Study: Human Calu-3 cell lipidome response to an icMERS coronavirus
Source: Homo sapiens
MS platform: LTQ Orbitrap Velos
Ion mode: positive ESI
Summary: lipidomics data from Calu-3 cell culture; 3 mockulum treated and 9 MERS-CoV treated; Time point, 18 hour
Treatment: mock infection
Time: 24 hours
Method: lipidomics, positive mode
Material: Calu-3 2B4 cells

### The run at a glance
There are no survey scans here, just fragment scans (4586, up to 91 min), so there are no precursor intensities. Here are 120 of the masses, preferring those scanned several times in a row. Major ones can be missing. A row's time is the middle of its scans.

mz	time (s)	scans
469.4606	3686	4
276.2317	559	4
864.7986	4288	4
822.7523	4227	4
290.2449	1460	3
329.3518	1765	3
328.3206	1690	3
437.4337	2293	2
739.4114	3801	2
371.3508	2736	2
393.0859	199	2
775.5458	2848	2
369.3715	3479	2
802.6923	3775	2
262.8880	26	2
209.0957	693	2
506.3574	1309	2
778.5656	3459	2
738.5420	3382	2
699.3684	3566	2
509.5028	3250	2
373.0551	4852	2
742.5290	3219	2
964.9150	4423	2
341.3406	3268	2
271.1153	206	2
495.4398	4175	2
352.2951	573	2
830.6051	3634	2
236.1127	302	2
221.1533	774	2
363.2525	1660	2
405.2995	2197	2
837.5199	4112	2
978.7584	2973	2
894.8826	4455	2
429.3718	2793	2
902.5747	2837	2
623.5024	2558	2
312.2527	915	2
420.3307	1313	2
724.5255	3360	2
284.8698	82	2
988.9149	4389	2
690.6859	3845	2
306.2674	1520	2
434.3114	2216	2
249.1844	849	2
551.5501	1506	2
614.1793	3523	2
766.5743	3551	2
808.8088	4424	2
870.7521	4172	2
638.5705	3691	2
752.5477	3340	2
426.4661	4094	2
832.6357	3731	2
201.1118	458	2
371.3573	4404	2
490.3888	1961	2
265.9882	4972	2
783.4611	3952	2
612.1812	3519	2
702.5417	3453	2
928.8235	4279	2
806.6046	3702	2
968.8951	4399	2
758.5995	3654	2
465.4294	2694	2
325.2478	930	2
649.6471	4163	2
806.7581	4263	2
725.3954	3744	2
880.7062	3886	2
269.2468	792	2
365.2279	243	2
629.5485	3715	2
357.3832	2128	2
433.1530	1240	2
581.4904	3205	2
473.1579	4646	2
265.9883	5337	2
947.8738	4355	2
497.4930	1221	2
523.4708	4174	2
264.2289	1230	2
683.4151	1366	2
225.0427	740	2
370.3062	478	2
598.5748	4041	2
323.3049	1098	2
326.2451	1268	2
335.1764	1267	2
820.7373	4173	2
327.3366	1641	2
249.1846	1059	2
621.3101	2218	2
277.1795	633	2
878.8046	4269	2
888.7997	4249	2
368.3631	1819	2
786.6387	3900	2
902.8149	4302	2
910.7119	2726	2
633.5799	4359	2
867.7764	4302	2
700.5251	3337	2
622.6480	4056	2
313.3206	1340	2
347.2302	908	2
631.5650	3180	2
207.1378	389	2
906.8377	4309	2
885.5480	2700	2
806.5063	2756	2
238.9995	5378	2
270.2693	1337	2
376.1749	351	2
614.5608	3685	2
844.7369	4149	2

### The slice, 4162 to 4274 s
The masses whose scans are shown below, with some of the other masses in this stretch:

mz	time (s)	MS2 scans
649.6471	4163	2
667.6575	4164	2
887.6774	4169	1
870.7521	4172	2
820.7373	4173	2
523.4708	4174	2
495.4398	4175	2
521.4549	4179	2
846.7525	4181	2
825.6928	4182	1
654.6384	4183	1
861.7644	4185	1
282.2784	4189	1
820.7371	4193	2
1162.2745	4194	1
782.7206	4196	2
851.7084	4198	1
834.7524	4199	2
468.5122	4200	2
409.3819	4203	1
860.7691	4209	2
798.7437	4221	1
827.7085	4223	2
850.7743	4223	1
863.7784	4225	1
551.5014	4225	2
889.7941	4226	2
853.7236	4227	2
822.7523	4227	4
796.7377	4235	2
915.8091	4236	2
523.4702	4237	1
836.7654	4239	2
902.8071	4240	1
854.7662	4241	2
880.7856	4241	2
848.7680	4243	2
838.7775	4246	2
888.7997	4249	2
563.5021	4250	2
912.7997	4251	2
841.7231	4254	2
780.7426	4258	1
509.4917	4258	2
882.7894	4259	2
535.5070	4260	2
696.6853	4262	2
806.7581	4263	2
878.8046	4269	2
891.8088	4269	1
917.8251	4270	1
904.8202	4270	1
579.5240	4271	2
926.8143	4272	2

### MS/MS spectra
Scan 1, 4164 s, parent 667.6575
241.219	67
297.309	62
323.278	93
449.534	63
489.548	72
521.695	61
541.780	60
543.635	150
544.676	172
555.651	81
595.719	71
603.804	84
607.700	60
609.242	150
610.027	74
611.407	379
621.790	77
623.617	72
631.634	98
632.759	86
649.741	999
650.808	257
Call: Likely inorganic or metal-containing ion.

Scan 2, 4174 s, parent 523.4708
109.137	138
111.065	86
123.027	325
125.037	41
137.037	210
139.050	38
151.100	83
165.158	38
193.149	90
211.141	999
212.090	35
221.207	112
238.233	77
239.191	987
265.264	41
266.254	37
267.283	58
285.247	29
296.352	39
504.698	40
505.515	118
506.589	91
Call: Composition C33H63O4+; not identified further. This scan alone may not settle the call.

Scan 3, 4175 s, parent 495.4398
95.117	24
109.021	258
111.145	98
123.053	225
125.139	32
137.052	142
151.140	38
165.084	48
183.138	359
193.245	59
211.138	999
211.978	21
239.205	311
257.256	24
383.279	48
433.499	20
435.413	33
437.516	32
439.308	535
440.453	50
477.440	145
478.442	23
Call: Composition C31H59O4+; not identified further. This scan alone may not settle the call. Some main peaks are unassigned, so the spectrum may be mixed.

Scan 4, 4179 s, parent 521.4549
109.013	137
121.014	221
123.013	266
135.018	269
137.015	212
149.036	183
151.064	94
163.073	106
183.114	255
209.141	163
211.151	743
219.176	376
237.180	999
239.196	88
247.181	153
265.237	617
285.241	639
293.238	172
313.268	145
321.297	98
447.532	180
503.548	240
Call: Ion formula probably C33H61O4+. This scan alone may not settle the call. Some main peaks are unassigned, so the spectrum may be mixed.

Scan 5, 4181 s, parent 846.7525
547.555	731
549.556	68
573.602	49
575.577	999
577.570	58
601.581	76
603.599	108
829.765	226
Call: Composition C53H100NO6+; not identified further. This scan alone may not settle the call.

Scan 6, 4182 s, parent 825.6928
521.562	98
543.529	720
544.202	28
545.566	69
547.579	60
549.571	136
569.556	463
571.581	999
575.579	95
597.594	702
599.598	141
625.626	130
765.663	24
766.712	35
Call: C51H94NaO6+; most likely C51H94O6 as [M+Na]+. No structure assigned. Class: Glycerolipids. This scan alone may not settle the call.
Peaks: 545.566 = C38H73O+; 547.579 = C38H75O+

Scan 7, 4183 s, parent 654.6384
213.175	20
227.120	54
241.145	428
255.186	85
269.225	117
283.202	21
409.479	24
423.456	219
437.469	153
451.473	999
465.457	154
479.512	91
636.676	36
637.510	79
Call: Ion formula probably C41H84NO4+. This scan alone may not settle the call.
Peaks: 269.225 = C20H29+; 423.456 = C29H59O+

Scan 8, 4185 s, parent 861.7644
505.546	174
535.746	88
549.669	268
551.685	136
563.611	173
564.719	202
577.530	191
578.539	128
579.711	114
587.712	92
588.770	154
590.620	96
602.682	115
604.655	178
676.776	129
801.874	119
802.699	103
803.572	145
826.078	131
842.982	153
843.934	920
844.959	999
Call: Ion formula probably C53H101N2O6+. Another ion of the same compound would help confirm this.

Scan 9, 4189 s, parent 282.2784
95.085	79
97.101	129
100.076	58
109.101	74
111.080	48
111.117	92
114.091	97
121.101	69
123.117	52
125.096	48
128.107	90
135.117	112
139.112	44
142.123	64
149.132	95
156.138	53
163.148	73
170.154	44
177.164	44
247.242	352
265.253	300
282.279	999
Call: Tentatively the lipid FA 18:1 amide (C18H35NO, [M+H]+).
Peaks: 95.085 = C7H11+; 97.101 = C7H13+; 100.076 = C5H10NO+; 109.101 = C8H13+; 111.080 = C7H11O+; 111.117 = C8H15+; 114.091 = C6H12NO+; 121.101 = C9H13+; 123.117 = C9H15+; 125.096 = C8H13O+; 128.107 = C7H14NO+; 135.117 = C10H15+; 139.112 = C9H15O+; 142.123 = C8H16NO+; 149.132 = C11H17+; 156.138 = C9H18NO+; 170.154 = C10H20NO+; 247.242 = C18H31+ (loss of H2O + NH3); 265.253 = C18H33O+ (loss of NH3); 282.279 = C18H36NO+ (precursor)

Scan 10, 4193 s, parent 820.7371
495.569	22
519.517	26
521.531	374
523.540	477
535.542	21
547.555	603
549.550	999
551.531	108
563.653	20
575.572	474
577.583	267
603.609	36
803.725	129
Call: Ion formula probably C51H98NO6+.

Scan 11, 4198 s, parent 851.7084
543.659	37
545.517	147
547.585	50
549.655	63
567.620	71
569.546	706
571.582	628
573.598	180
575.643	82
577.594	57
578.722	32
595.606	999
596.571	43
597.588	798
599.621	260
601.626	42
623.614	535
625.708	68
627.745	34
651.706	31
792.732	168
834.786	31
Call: Composition C53H96NaO6+; not identified further. This scan alone may not settle the call.

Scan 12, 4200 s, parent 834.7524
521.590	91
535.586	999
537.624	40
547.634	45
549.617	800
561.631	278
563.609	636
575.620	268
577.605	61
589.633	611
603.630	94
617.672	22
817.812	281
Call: Ion formula probably C52H100NO6+.

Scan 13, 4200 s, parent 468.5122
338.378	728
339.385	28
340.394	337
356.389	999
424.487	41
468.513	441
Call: C31H66NO+; most likely C31H66NO as [M]+. No structure assigned.
Peaks: 338.378 = C23H48N+; 340.394 = C23H50N+; 356.389 = C23H50NO+; 424.487 = C29H62N+ (loss of C2H4O); 468.513 = C31H66NO+ (precursor)

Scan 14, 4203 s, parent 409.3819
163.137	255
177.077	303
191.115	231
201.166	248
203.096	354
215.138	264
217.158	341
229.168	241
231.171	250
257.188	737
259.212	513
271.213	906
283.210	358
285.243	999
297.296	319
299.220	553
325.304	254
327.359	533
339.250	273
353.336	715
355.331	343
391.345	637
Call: Composition C30H49+; not identified further. This scan alone may not settle the call. Some main peaks are unassigned, so the spectrum may be mixed.

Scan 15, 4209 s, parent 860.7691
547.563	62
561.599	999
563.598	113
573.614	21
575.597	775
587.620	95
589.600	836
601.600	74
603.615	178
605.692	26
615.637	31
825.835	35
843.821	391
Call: Ion formula probably C54H102NO6+. This scan alone may not settle the call.
Peaks: 561.599 = C39H77O+

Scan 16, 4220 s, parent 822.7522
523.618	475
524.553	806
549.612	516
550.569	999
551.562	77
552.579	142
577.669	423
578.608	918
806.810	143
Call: Ion formula probably C51H100NO6+.

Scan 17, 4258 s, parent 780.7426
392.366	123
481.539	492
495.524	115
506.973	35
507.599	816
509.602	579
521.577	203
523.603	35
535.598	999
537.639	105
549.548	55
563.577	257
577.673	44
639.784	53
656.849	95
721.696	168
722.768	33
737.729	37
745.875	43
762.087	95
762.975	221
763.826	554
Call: Ion formula probably C49H98NO5+.

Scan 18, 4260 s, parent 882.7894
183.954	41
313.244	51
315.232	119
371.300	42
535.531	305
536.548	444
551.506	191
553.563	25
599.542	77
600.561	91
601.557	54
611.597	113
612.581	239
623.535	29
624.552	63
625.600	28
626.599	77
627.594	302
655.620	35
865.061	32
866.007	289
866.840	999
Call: Ion formula probably C57H104NO5+. This scan alone may not settle the call.

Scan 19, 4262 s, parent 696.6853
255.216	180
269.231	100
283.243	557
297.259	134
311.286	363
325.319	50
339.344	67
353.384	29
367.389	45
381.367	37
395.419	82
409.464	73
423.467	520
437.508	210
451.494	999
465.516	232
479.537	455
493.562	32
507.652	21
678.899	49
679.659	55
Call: Ion formula probably C44H90NO4+.

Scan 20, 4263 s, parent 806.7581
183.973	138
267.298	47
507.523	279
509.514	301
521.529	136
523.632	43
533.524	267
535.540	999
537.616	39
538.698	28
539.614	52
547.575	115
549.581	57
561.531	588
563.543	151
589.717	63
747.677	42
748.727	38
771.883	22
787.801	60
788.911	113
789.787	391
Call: Ion formula probably C51H100NO5+.

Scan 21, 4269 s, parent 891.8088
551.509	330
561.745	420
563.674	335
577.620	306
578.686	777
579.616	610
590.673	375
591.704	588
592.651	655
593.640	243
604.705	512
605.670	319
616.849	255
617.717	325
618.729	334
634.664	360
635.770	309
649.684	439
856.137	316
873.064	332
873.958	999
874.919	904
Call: Ion formula probably C55H107N2O6+. Another ion of the same compound would help confirm this.

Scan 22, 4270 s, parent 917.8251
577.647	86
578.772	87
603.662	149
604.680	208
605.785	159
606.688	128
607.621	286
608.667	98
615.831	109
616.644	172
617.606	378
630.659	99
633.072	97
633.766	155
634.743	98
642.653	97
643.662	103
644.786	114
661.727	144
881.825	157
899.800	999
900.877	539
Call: Ion formula probably C57H109N2O6+. This scan alone may not settle the call.

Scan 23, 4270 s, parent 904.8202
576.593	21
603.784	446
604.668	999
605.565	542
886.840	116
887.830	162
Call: Ion formula probably C57H108NO6+. The selected precursor is its M+2 isotope peak.

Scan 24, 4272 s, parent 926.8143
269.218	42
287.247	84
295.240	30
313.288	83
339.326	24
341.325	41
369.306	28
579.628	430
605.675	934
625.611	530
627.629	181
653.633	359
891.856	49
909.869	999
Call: Ion formula probably C59H108NO6+.

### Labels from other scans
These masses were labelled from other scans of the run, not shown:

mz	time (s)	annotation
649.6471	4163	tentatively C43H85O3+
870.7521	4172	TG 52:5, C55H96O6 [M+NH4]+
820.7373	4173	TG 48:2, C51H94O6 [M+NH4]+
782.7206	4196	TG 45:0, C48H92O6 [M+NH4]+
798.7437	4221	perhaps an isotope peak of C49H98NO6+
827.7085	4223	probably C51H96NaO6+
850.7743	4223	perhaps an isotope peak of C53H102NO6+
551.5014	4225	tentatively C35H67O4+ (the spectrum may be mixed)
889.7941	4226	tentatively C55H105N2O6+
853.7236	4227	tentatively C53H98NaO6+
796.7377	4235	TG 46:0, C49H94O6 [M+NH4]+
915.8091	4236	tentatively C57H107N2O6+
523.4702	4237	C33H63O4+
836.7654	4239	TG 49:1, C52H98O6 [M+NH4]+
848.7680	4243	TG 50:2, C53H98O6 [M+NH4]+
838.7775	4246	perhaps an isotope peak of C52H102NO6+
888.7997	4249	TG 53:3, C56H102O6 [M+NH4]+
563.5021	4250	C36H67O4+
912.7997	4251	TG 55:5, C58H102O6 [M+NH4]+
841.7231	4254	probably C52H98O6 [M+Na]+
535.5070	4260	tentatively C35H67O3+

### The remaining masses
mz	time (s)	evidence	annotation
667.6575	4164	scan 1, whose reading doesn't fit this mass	unlabelled
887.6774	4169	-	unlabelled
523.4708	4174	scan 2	probably C33H63O4+
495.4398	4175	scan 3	probably C31H59O4+ (the spectrum may be mixed)
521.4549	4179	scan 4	tentatively C33H61O4+ (the spectrum may be mixed)
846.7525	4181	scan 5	probably C53H100NO6+
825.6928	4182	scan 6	probably C51H94O6 [M+Na]+
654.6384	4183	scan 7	tentatively C41H84NO4+
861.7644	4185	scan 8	tentatively C53H101N2O6+
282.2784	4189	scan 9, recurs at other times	tentatively FA 18:1 amide, C18H35NO [M+H]+, usually a lab contaminant (perhaps background, or a peak's tail)
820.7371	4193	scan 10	tentatively C51H98NO6+
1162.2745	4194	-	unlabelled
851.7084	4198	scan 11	probably C53H96NaO6+
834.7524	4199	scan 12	tentatively C52H100NO6+
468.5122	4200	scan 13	probably C31H66NO [M]+
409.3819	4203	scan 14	probably C30H49+ (the spectrum may be mixed)
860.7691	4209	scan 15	tentatively C54H102NO6+
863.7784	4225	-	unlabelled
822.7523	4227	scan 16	tentatively C51H100NO6+
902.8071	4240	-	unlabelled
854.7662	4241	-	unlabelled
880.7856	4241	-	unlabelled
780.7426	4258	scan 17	tentatively C49H98NO5+
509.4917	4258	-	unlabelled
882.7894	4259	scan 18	tentatively C57H104NO5+
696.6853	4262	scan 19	tentatively C44H90NO4+
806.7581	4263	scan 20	tentatively C51H100NO5+
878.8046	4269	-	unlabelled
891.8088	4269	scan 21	tentatively C55H107N2O6+
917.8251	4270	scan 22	tentatively C57H109N2O6+
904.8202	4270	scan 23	perhaps an isotope peak of C57H108NO6+
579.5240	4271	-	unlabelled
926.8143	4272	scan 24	tentatively C59H108NO6+